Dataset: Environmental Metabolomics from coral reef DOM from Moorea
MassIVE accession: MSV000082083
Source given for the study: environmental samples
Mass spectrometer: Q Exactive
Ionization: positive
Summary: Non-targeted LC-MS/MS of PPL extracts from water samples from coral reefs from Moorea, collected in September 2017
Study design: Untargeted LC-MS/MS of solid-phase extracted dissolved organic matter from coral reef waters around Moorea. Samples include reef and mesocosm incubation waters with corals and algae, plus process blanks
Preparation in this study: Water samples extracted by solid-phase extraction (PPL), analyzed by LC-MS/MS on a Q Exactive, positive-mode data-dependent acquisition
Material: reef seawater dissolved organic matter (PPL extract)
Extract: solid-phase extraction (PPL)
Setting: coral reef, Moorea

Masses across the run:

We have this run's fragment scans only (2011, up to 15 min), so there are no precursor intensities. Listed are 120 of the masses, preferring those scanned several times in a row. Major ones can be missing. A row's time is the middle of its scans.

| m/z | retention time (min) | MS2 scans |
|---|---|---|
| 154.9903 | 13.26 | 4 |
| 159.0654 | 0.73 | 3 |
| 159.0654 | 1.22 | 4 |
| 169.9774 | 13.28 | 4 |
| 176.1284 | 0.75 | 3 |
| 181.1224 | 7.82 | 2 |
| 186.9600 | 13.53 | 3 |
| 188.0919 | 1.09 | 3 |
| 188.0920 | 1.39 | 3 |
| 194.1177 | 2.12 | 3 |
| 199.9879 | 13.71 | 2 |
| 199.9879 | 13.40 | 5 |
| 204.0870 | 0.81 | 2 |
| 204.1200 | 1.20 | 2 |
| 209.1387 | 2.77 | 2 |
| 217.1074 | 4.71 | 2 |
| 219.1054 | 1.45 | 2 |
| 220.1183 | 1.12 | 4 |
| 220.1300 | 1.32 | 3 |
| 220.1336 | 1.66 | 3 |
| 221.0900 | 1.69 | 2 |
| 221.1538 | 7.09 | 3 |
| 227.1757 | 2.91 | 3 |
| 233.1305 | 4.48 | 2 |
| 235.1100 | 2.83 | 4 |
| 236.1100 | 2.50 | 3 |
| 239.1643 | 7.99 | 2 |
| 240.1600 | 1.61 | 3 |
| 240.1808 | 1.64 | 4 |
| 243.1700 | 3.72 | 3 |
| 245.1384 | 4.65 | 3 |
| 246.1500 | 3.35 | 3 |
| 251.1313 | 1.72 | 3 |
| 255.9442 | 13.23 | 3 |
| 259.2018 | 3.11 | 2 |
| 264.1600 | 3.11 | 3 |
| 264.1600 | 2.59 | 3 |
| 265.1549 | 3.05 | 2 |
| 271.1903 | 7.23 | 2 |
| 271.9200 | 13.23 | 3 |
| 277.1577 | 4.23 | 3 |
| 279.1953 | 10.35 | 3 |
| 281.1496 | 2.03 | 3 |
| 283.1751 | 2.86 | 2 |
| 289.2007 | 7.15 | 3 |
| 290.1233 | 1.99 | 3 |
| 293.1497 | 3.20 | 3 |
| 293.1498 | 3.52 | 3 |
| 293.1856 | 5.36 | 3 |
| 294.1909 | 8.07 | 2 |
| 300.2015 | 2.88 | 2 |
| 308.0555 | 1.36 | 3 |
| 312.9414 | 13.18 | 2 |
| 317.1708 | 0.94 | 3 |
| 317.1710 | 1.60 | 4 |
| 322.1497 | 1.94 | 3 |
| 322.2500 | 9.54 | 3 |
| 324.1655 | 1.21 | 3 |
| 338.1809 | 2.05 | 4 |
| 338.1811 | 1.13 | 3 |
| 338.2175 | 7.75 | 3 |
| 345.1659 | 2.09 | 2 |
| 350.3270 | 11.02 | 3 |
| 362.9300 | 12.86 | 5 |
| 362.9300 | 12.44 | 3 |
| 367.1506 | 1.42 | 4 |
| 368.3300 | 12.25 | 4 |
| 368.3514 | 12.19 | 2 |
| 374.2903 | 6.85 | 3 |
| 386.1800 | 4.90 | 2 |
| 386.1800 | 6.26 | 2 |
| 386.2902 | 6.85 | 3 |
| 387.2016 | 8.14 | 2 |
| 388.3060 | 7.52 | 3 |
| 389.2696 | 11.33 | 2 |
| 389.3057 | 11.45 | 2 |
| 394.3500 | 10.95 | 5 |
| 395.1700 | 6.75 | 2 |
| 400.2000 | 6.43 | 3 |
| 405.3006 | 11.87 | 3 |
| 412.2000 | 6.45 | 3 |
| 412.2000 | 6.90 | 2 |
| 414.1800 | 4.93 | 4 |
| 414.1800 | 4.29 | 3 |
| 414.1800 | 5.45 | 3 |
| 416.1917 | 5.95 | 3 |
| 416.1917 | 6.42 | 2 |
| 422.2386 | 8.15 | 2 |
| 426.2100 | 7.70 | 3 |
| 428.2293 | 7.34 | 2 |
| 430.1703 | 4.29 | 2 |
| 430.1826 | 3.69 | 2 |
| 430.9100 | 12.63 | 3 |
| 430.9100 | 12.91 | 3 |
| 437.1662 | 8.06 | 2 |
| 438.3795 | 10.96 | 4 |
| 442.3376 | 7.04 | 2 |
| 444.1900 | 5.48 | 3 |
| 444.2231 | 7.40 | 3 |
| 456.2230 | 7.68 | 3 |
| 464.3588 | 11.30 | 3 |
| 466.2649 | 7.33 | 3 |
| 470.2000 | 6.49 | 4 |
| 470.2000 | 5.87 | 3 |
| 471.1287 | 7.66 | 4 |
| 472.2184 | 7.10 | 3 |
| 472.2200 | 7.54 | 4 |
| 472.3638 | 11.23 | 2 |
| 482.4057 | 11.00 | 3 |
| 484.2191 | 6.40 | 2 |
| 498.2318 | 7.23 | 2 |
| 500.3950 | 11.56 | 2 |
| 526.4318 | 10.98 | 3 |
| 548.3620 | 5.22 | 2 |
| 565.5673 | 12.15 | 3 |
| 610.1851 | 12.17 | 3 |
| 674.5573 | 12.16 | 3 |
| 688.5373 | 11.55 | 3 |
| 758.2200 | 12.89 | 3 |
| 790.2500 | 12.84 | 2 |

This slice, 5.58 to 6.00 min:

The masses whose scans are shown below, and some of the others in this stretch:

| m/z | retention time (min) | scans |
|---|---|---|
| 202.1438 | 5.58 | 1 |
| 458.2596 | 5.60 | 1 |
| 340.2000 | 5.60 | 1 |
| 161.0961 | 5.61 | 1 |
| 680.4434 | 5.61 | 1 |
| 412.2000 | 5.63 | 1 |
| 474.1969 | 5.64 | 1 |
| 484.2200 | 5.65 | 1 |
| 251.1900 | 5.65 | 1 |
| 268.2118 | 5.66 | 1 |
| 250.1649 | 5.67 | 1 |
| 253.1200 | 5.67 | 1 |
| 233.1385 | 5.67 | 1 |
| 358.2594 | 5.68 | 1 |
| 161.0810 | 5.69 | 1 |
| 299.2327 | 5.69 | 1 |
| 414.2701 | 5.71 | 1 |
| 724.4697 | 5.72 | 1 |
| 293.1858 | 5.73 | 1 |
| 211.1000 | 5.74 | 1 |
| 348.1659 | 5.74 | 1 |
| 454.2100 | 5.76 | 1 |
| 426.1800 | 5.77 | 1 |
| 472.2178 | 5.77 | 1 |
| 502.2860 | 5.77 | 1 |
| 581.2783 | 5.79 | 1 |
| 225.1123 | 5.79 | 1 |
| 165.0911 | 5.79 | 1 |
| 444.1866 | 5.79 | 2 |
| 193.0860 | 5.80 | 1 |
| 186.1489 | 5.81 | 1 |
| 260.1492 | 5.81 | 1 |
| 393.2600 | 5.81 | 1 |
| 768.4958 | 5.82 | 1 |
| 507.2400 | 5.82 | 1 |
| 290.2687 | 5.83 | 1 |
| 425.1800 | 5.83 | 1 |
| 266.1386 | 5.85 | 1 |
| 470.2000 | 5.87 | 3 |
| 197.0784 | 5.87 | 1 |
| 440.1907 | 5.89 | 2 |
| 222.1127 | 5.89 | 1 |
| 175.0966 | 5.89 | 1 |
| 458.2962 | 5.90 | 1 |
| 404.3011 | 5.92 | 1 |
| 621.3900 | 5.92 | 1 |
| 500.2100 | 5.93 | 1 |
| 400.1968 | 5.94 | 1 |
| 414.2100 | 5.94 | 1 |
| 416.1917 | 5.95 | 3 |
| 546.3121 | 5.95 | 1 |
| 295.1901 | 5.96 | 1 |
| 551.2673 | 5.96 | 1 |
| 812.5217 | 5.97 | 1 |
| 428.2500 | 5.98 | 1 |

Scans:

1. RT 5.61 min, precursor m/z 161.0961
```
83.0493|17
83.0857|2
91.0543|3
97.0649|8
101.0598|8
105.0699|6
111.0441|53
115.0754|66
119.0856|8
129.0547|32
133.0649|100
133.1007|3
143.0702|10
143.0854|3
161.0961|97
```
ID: Ion formula C11H13O+; adduct and structure open.

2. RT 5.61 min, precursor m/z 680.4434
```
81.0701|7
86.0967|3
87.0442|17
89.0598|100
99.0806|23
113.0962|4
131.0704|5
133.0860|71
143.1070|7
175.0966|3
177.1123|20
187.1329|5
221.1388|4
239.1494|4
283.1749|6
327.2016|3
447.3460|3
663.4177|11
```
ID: Likely formula C30H62O15 ([M+NH4]+, ion C30H66NO15+). Confidence 0.98. Class: Organooxygen compounds.
Peaks:
- 81.0701 C6H9+
- 87.0442 C4H7O2+
- 89.0598 C4H9O2+
- 99.0806 C6H11O+
- 131.0704 C6H11O3+
- 133.0860 C6H13O3+
- 143.1070 C8H15O2+
- 177.1123 C8H17O4+
- 187.1329 C10H19O3+
- 239.1494 C10H23O6+
- 283.1749 C12H27O7+
- 663.4177 C30H63O15+ loss of NH3
Possible structures for C30H62O15 [M+NH4]+ (probability):
- 10% CCC(COCCOCCOCCOCCO)(COCCOCCOCCOCCO)COCCOCCOCCOCCO (in silico)
- 4% OCCOCCOCCOCCOCCOCCOCCCCOCCOCCOCCOCCOCCOCCOCCO
- 86% something else

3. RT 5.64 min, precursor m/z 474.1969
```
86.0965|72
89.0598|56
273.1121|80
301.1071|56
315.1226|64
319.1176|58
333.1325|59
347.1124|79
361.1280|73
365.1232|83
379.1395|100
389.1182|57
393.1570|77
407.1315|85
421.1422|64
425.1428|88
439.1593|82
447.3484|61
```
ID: Ion formula C21H32NO11+; adduct and structure open. Confidence 0.97.
Peaks:
- 89.0598 C4H9O2+
- 315.1226 C18H19O5+
- 333.1325 C18H21O6+
- 347.1124 C18H19O7+
- 361.1280 C19H21O7+
- 365.1232 C18H21O8+
- 379.1395 C19H23O8+
- 439.1593 C21H27O10+ loss of H2O + NH3

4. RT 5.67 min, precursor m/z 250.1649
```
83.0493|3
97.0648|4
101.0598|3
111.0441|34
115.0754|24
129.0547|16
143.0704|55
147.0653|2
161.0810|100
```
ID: Likely formula C11H20O5 ([M+NH4]+, ion C11H24NO5+). Confidence 0.99.
Peaks:
- 111.0441 C6H7O2+
- 115.0754 C6H11O2+ loss of C5H13NO3
- 129.0547 C6H9O3+
- 161.0810 C7H13O4+ loss of C4H11NO
Possible structures for C11H20O5 [M+NH4]+ (probability):
- 11% 7-(4-hydroxybutoxy)-7-oxoheptanoic acid, O=C(O)CCCCCC(=O)OCCCCO
- 8% 6-O-(4-hydroxybutyl) 1-O-methyl hexanedioate, COC(=O)CCCCC(=O)OCCCCO
- 81% something else

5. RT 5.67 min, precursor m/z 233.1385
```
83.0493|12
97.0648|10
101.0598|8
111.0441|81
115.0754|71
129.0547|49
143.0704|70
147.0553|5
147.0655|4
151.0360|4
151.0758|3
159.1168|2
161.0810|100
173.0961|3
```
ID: Appears at about the same time as scan 4, and the two masses fit one molecule, C11H20O5, as [M+NH4]+ there and [M+H]+ here. The ion is then C11H21O5+.
Peaks:
- 83.0493 C5H7O+ loss of C6H14O4
- 97.0648 C6H9O+ loss of C5H12O4
- 101.0598 C5H9O2+ loss of C6H12O3
- 111.0441 C6H7O2+
- 115.0754 C6H11O2+ loss of C5H10O3
- 129.0547 C6H9O3+ loss of C5H12O2
- 143.0704 C7H11O3+ loss of C4H10O2
- 161.0810 C7H13O4+ loss of C4H8O
Possible structures for C11H20O5 [M+H]+ (probability):
- 24% 6-O-(4-hydroxybutyl) 1-O-methyl hexanedioate, COC(=O)CCCCC(=O)OCCCCO
- 16% 7-(4-hydroxybutoxy)-7-oxoheptanoic acid, O=C(O)CCCCCC(=O)OCCCCO
- 3% neopentyl glycol adipate, CC(C)(CO)COC(=O)CCCCC(=O)O
- 57% something else

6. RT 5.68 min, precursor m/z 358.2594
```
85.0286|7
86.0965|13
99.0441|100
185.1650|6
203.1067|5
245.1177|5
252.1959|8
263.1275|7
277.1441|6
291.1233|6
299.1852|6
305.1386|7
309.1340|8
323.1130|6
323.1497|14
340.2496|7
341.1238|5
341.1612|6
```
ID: Formula candidates: C19H36NO5+, score 0.69. The first would be C19H35NO5 as [M+H]+. If C19H36NO5+: assigned product ions: 299.1852 C16H27O5+, 252.1959 C15H26NO2+, 99.0441 C5H7O2+, 86.0965 C5H12N+, 85.0286 C4H5O2+.

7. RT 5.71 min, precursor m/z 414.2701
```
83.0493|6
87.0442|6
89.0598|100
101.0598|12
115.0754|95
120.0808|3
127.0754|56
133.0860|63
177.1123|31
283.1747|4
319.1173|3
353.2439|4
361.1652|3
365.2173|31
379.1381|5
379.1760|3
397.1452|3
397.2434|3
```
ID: Likely formula C18H36O9 ([M+NH4]+, ion C18H40NO9+). Confidence 0.99.
Peaks:
- 83.0493 C5H7O+
- 87.0442 C4H7O2+
- 89.0598 C4H9O2+
- 101.0598 C5H9O2+
- 115.0754 C6H11O2+
- 127.0754 C7H11O2+
- 133.0860 C6H13O3+
- 177.1123 C8H17O4+
- 283.1747 C12H27O7+ loss of C6H13NO2
- 365.2173 C17H33O8+

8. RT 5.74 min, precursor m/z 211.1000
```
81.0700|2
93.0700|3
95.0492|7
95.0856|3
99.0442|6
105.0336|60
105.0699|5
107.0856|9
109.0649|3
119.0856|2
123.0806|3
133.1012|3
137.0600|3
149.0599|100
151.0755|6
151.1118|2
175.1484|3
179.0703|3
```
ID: Low-mass fragments fit 107.0856 C8H11+.

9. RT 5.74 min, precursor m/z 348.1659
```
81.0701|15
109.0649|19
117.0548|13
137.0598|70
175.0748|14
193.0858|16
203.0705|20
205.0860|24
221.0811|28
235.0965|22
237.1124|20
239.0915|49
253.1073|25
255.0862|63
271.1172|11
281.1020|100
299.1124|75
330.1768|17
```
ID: Likely formula C15H22O8 ([M+NH4]+, ion C15H26NO8+). Confidence 0.97.
Peaks:
- 81.0701 C6H9+
- 109.0649 C7H9O+
- 117.0548 C5H9O3+
- 137.0598 C8H9O2+
- 175.0748 C11H11O2+
- 203.0705 C12H11O3+
- 205.0860 C12H13O3+
- 221.0811 C12H13O4+
- 235.0965 C13H15O4+
- 237.1124 C13H17O4+
- 239.0915 C12H15O5+
- 253.1073 C13H17O5+
- 255.0862 C12H15O6+
- 271.1172 C13H19O6+ loss of C2H7NO2
- 281.1020 C14H17O6+
- 299.1124 C14H19O7+

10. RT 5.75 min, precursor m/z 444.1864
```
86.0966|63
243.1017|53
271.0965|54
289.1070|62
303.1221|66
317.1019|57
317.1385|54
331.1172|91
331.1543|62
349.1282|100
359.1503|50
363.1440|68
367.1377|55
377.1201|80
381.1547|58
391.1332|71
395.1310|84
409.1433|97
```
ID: Ion formula C20H30NO10+; adduct and structure open. Confidence 1.00.
Peaks:
- 243.1017 C15H15O3+
- 303.1221 C17H19O5+
- 317.1019 C17H17O6+
- 317.1385 C18H21O5+
- 331.1172 C18H19O6+
- 331.1543 C19H23O5+
- 349.1282 C18H21O7+
- 363.1440 C19H23O7+
- 381.1547 C19H25O8+ loss of CH5NO2

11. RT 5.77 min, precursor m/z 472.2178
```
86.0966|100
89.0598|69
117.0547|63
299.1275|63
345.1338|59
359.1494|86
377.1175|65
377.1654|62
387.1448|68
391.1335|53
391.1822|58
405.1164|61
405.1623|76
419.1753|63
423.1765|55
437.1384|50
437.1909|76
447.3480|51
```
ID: Ion formula C22H34NO10+; adduct and structure open.

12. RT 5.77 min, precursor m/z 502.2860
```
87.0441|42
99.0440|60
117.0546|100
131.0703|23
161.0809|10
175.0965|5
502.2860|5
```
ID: Likely formula C21H40O12 ([M+NH4]+, ion C21H44NO12+). Confidence 0.99.
Peaks:
- 87.0441 C4H7O2+
- 99.0440 C5H7O2+
- 117.0546 C5H9O3+
- 131.0703 C6H11O3+
- 161.0809 C7H13O4+
- 175.0965 C8H15O4+
- 502.2860 C21H44NO12+ (precursor)
Possible structures for C21H40O12 [M+NH4]+ (probability):
- 28% COC(=O)CCOCCOCCOCCOCCOCCOCCOCCOCCC(=O)O
- 14% COC(=O)CCOCCOCCOCCOCCOCCOCCOCCOCC(=O)OC
- 6% CC(=O)OCCOCCOCCOCCOCCOCCOCCOCCOCCC(=O)O
- 52% something else

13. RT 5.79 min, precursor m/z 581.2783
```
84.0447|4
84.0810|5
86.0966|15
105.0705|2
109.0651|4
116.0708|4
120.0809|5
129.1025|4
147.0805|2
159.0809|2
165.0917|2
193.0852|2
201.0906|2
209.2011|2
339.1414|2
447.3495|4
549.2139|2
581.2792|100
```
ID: Low-mass fragments fit 129.1025 C6H13N2O+, 120.0809 C8H10N+, 116.0708 C5H10NO2+, 109.0651 C7H9O+, 86.0966 C5H12N+, 84.0810 C5H10N+, 84.0447 C4H6NO+.

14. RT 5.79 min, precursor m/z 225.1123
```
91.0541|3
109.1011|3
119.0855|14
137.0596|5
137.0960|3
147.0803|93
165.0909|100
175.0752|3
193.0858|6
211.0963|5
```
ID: Ion formula C12H17O4+; adduct and structure open. Confidence 1.00.
Peaks:
- 119.0855 C9H11+ loss of C3H6O4
- 137.0596 C8H9O2+ loss of C4H8O2
- 147.0803 C10H11O+ loss of C2H6O3
- 165.0909 C10H13O2+ loss of C2H4O2
- 193.0858 C11H13O3+ loss of CH4O
- 211.0963 C11H15O4+ loss of CH2

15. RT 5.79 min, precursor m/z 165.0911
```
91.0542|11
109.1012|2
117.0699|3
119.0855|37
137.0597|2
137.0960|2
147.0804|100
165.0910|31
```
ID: Ion formula C10H13O2+; adduct and structure open. Confidence 1.00.
Peaks:
- 91.0542 C7H7+ loss of C3H6O2
- 119.0855 C9H11+ loss of CH2O2
- 147.0804 C10H11O+ loss of H2O
- 165.0910 C10H13O2+ (precursor)

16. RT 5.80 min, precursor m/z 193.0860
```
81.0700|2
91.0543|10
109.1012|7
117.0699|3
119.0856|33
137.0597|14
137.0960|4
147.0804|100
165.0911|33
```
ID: Ion formula C11H13O3+; adduct and structure open. Confidence 1.00.
Peaks:
- 91.0543 C7H7+ loss of C4H6O3
- 109.1012 C8H13+ loss of C3O3
- 119.0856 C9H11+ loss of C2H2O3
- 137.0597 C8H9O2+ loss of C3H4O
- 147.0804 C10H11O+ loss of CH2O2
- 165.0911 C10H13O2+ loss of CO

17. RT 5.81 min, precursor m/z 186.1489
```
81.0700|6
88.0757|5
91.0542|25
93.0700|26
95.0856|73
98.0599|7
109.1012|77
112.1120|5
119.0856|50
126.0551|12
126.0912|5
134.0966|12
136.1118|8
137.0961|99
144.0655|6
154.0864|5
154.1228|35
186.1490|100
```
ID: Ion formula C10H20NO2+; adduct and structure open. Confidence 1.00.
Peaks:
- 81.0700 C6H9+ loss of C4H11NO2
- 88.0757 C4H10NO+ loss of C6H10O
- 91.0542 C7H7+
- 93.0700 C7H9+
- 95.0856 C7H11+ loss of C3H9NO2
- 98.0599 C5H8NO+ loss of C5H12O
- 109.1012 C8H13+ loss of C2H7NO2
- 112.1120 C7H14N+ loss of C3H6O2
- 119.0856 C9H11+
- 126.0912 C7H12NO+ loss of C3H8O
- 134.0966 C9H12N+
- 136.1118 C9H14N+
- 137.0961 C9H13O+
- 154.1228 C9H16NO+ loss of CH4O
- 186.1490 C10H20NO2+ (precursor)

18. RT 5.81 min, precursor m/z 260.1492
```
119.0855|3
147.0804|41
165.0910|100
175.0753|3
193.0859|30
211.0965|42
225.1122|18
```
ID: Ion formula C12H22NO5+; adduct and structure open. Confidence 1.00.
Peaks:
- 147.0804 C10H11O+
- 165.0910 C10H13O2+
- 193.0859 C11H13O3+
- 211.0965 C11H15O4+
- 225.1122 C12H17O4+ loss of H2O + NH3

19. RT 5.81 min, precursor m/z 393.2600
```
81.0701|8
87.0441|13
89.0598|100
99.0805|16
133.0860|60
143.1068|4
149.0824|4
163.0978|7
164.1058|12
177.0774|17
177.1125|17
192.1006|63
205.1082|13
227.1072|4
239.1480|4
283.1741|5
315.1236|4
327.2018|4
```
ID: Low-mass fragments fit 163.0978 C8H11N4+, 133.0860 C6H13O3+, 99.0805 C6H11O+, 89.0598 C4H9O2+, 87.0441 C4H7O2+, 81.0701 C6H9+.

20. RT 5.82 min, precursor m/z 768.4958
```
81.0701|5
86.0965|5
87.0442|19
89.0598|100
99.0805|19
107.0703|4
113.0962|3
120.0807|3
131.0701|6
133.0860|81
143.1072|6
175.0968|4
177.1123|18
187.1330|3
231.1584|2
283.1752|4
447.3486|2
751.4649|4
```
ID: Likely formula C34H70O17 ([M+NH4]+, ion C34H74NO17+). Confidence 0.92. Class: Organooxygen compounds.
Peaks:
- 81.0701 C6H9+
- 87.0442 C4H7O2+
- 89.0598 C4H9O2+
- 99.0805 C6H11O+
- 131.0701 C6H11O3+
- 133.0860 C6H13O3+
- 143.1072 C8H15O2+
- 177.1123 C8H17O4+
Possible structures for C34H70O17 [M+NH4]+ (probability):
- 7% CCC(CO)(COCCOCCOCCOCCOCCOCCOCCO)COCCOCCOCCOCCOCCOCCOCCO (in silico)
- 4% CCC(COCCOCCOCCOCCO)(COCCOCCOCCOCCOCCO)COCCOCCOCCOCCOCCO (in silico)
- 89% something else

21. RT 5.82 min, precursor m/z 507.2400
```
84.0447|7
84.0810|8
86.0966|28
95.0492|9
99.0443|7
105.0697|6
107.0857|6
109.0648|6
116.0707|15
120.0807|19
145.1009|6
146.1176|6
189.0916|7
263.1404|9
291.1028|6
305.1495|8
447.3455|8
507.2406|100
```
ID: Comes out with scan 12, and the two masses fit one molecule, C21H40O12, as [M+NH4]+ there and [M+Na]+ here. Going by this scan only: Low-mass fragments fit 146.1176 C7H16NO2+, 145.1009 C11H13+, 120.0807 C8H10N+, 116.0707 C5H10NO2+, 109.0648 C7H9O+, 107.0857 C8H11+, 105.0697 C8H9+, 99.0443 C5H7O2+, 95.0492 C6H7O+, 86.0966 C5H12N+, 84.0810 C5H10N+, 84.0447 C4H6NO+.

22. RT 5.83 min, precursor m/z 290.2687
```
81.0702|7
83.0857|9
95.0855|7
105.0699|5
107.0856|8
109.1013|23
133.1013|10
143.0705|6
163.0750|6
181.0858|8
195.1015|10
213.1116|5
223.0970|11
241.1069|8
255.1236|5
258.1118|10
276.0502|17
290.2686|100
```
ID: Low-mass fragments fit 83.0857 C6H11+, 81.0702 C6H9+.

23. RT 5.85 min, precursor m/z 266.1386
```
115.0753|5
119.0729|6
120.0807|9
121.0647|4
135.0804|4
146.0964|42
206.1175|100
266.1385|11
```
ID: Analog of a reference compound (CC(Cc1ccccc1)NC(CC(=O)O)C(=O)O); mass difference +14.0157, +CH2. That gives C14H19NO4 ([M+H]+). Probably one more CH2 (methylated form or homolog); the site is not known. The formula is firmer than the structure.
Peaks:
- 120.0807 C8H10N+ loss of C6H10O4
- 121.0647 C8H9O+ loss of C6H11NO3
- 135.0804 C9H11O+ loss of C5H9NO3
- 146.0964 C10H12N+ loss of C4H8O4
- 206.1175 C12H16NO2+ loss of C2H4O2
- 266.1385 C14H20NO4+ (precursor)

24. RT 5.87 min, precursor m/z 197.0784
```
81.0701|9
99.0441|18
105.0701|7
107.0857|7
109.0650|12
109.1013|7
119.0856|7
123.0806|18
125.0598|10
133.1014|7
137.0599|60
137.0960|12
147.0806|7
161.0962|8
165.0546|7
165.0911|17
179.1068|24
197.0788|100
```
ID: Best ion formula, uncertain: C8H14NaO4+. A better scan would help confirm this. Confidence 0.86.
Peaks:
- 81.0701 C6H9+ loss of C2H5NaO4
- 99.0441 C5H7O2+ loss of C3H7NaO2
- 105.0701 C8H9+
- 109.0650 C7H9O+
- 123.0806 C8H11O+
- 125.0598 C7H9O2+
- 137.0599 C8H9O2+
- 197.0788 C8H14NaO4+ (precursor)

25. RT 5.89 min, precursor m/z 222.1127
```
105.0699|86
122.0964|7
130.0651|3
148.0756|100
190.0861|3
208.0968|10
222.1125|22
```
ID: Likely formula C12H15NO3 ([M+H]+, ion C12H16NO3+). Confidence 1.00. Class: Fatty Acyls.
Peaks:
- 105.0699 C8H9+ loss of C4H7NO3
- 122.0964 C8H12N+ loss of C4H4O3
- 148.0756 C9H10NO+ loss of C3H6O2
- 208.0968 C11H14NO3+ loss of CH2
- 222.1125 C12H16NO3+ (precursor)
Possible structures for C12H15NO3 [M+H]+ (probability):
- 18% methyl 3-oxo-3-(2-phenylethylamino)propanoate, COC(=O)CC(=O)NCCc1ccccc1
- 4% O=C(O)CCC(=O)NCCc1ccccc1
- 78% something else

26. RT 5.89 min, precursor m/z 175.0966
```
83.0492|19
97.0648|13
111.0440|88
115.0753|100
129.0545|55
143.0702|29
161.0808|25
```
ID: [M+H]+ of C8H14O4, probably Dimethyl adipate, COC(=O)CCCCC(=O)OC. Confidence 0.75. Class: Fatty Acyls.
Peaks:
- 83.0492 C5H7O+ loss of C3H8O3
- 97.0648 C6H9O+ loss of C2H6O3
- 111.0440 C6H7O2+
- 115.0753 C6H11O2+ from *CCCCC(=O)OC
- 129.0545 C6H9O3+ loss of C2H6O
- 143.0702 C7H11O3+ loss of CH4O
- 161.0808 C7H13O4+ loss of CH2
Possible structures for C8H14O4 [M+H]+ (probability):
- 75% Dimethyl adipate, COC(=O)CCCCC(=O)OC
- 25% something else

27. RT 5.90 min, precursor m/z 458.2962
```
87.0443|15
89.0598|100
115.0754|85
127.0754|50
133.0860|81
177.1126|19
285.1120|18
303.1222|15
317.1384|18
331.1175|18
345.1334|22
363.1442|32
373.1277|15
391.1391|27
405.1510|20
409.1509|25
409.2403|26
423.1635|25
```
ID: Best ion formula, uncertain: C20H44NO10+. A better scan would help confirm this.

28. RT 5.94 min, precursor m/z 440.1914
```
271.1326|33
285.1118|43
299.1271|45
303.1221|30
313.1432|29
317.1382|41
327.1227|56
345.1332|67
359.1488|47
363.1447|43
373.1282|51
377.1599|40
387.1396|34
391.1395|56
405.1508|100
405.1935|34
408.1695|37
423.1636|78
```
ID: Ion formula C21H30NO9+; adduct and structure open. Confidence 0.99.
Peaks:
- 271.1326 C17H19O3+ loss of C4H11NO6
- 299.1271 C18H19O4+
- 303.1221 C17H19O5+ loss of C4H11NO4
- 313.1432 C19H21O4+
- 317.1382 C18H21O5+ loss of C3H9NO4
- 327.1227 C19H19O5+
- 345.1332 C19H21O6+
- 359.1488 C20H23O6+
- 363.1447 C19H23O7+ loss of C2H7NO2
- 373.1282 C20H21O7+
- 377.1599 C20H25O7+ loss of CH5NO2
- 391.1395 C20H23O8+

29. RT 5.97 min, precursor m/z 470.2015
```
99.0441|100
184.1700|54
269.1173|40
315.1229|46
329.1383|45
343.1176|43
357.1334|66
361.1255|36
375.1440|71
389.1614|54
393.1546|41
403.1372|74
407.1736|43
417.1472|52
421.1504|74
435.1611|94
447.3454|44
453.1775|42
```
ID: Ion formula C22H32NO10+; adduct and structure open. Confidence 0.91.
Peaks:
- 99.0441 C5H7O2+
- 184.1700 C11H22NO+
- 329.1383 C19H21O5+
- 343.1176 C19H19O6+
- 357.1334 C20H21O6+
- 375.1440 C20H23O7+
- 393.1546 C20H25O8+ loss of C2H7NO2
- 421.1504 C21H25O9+

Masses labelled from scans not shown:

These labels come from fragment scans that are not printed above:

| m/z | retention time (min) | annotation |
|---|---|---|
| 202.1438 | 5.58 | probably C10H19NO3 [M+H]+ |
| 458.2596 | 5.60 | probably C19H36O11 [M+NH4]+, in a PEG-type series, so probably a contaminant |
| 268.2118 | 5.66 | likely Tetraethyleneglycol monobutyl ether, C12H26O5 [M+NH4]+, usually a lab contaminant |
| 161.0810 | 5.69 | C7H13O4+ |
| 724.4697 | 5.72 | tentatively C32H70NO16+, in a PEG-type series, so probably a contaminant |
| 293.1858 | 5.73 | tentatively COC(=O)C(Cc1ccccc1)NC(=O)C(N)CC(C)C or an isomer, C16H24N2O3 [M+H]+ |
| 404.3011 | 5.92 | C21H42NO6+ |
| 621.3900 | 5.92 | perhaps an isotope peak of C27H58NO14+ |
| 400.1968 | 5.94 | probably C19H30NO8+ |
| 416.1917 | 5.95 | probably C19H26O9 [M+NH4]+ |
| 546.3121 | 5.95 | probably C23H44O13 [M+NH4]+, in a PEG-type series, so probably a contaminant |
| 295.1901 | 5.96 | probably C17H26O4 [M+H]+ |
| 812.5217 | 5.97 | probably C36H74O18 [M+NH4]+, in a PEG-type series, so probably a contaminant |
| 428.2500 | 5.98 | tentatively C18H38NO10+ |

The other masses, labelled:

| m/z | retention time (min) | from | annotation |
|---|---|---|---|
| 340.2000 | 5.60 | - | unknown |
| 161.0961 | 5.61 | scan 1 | probably C11H13O+ |
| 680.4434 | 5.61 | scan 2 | probably C30H62O15 [M+NH4]+, in a PEG-type series, so probably a contaminant |
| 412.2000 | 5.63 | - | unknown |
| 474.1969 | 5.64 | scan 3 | C21H32NO11+ |
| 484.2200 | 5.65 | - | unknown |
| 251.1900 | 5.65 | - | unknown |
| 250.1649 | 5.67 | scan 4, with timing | probably [M+NH4]+ of the molecule that gives 233.1385 (C11H20O5) |
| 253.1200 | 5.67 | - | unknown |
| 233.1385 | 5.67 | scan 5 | probably C11H20O5 [M+H]+ |
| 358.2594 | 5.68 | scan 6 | unknown |
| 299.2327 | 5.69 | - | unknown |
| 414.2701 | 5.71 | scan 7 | probably C18H36O9 [M+NH4]+, in a PEG-type series, so probably a contaminant |
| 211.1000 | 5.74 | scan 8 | unknown |
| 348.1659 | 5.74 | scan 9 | probably C15H22O8 [M+NH4]+ |
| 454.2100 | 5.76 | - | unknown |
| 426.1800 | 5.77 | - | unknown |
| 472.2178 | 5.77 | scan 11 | probably C22H34NO10+ |
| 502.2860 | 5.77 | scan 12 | probably C21H40O12 [M+NH4]+, in a PEG-type series, so probably a contaminant |
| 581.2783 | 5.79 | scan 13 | unknown |
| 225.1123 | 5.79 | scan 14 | C12H17O4+ |
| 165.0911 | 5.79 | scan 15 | C10H13O2+ |
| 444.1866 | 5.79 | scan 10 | C20H30NO10+ |
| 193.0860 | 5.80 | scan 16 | C11H13O3+ |
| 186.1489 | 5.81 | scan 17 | C10H20NO2+ |
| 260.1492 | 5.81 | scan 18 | C12H22NO5+ |
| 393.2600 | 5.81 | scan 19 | unknown |
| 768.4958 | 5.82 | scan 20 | probably C34H70O17 [M+NH4]+, in a PEG-type series, so probably a contaminant |
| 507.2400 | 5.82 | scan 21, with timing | probably [M+Na]+ of the molecule that gives 502.2860 (C21H40O12), in a PEG-type series, so probably a contaminant |
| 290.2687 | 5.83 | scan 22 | unknown |
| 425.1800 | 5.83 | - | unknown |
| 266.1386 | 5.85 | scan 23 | probably C14H19NO4 [M+H]+ |
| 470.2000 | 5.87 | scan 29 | C22H32NO10+ |
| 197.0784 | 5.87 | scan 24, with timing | probably [M+Na]+ of the molecule that gives 175.0966 (likely Dimethyl adipate), usually a lab contaminant |
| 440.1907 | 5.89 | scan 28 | C21H30NO9+ |
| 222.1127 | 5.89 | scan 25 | probably C12H15NO3 [M+H]+ |
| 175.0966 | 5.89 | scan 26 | likely Dimethyl adipate, C8H14O4 [M+H]+, usually a lab contaminant |
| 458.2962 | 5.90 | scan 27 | tentatively C20H44NO10+, in a PEG-type series, so probably a contaminant |
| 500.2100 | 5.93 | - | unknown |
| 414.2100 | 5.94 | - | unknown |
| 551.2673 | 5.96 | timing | probably [M+Na]+ of the molecule that gives 546.3121 (C23H44O13), in a PEG-type series, so probably a contaminant |

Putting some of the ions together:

- At 5.67 min, 2 masses probably come from one molecule, C11H20O5: 233.1385 [M+H]+ and 250.1649 [M+NH4]+.
- At 5.77 min, 2 masses probably come from one molecule, C21H40O12, in a PEG-type series, so probably a contaminant: 502.2860 [M+NH4]+ and 507.2400 [M+Na]+.
- At 5.89 min, 2 masses probably come from one molecule, likely Dimethyl adipate (C8H14O4), usually a lab contaminant: 175.0966 [M+H]+ and 197.0784 [M+Na]+.
- At 5.95 min, 2 masses probably come from one molecule, C23H44O13, in a PEG-type series, so probably a contaminant: 546.3121 [M+NH4]+ and 551.2673 [M+Na]+.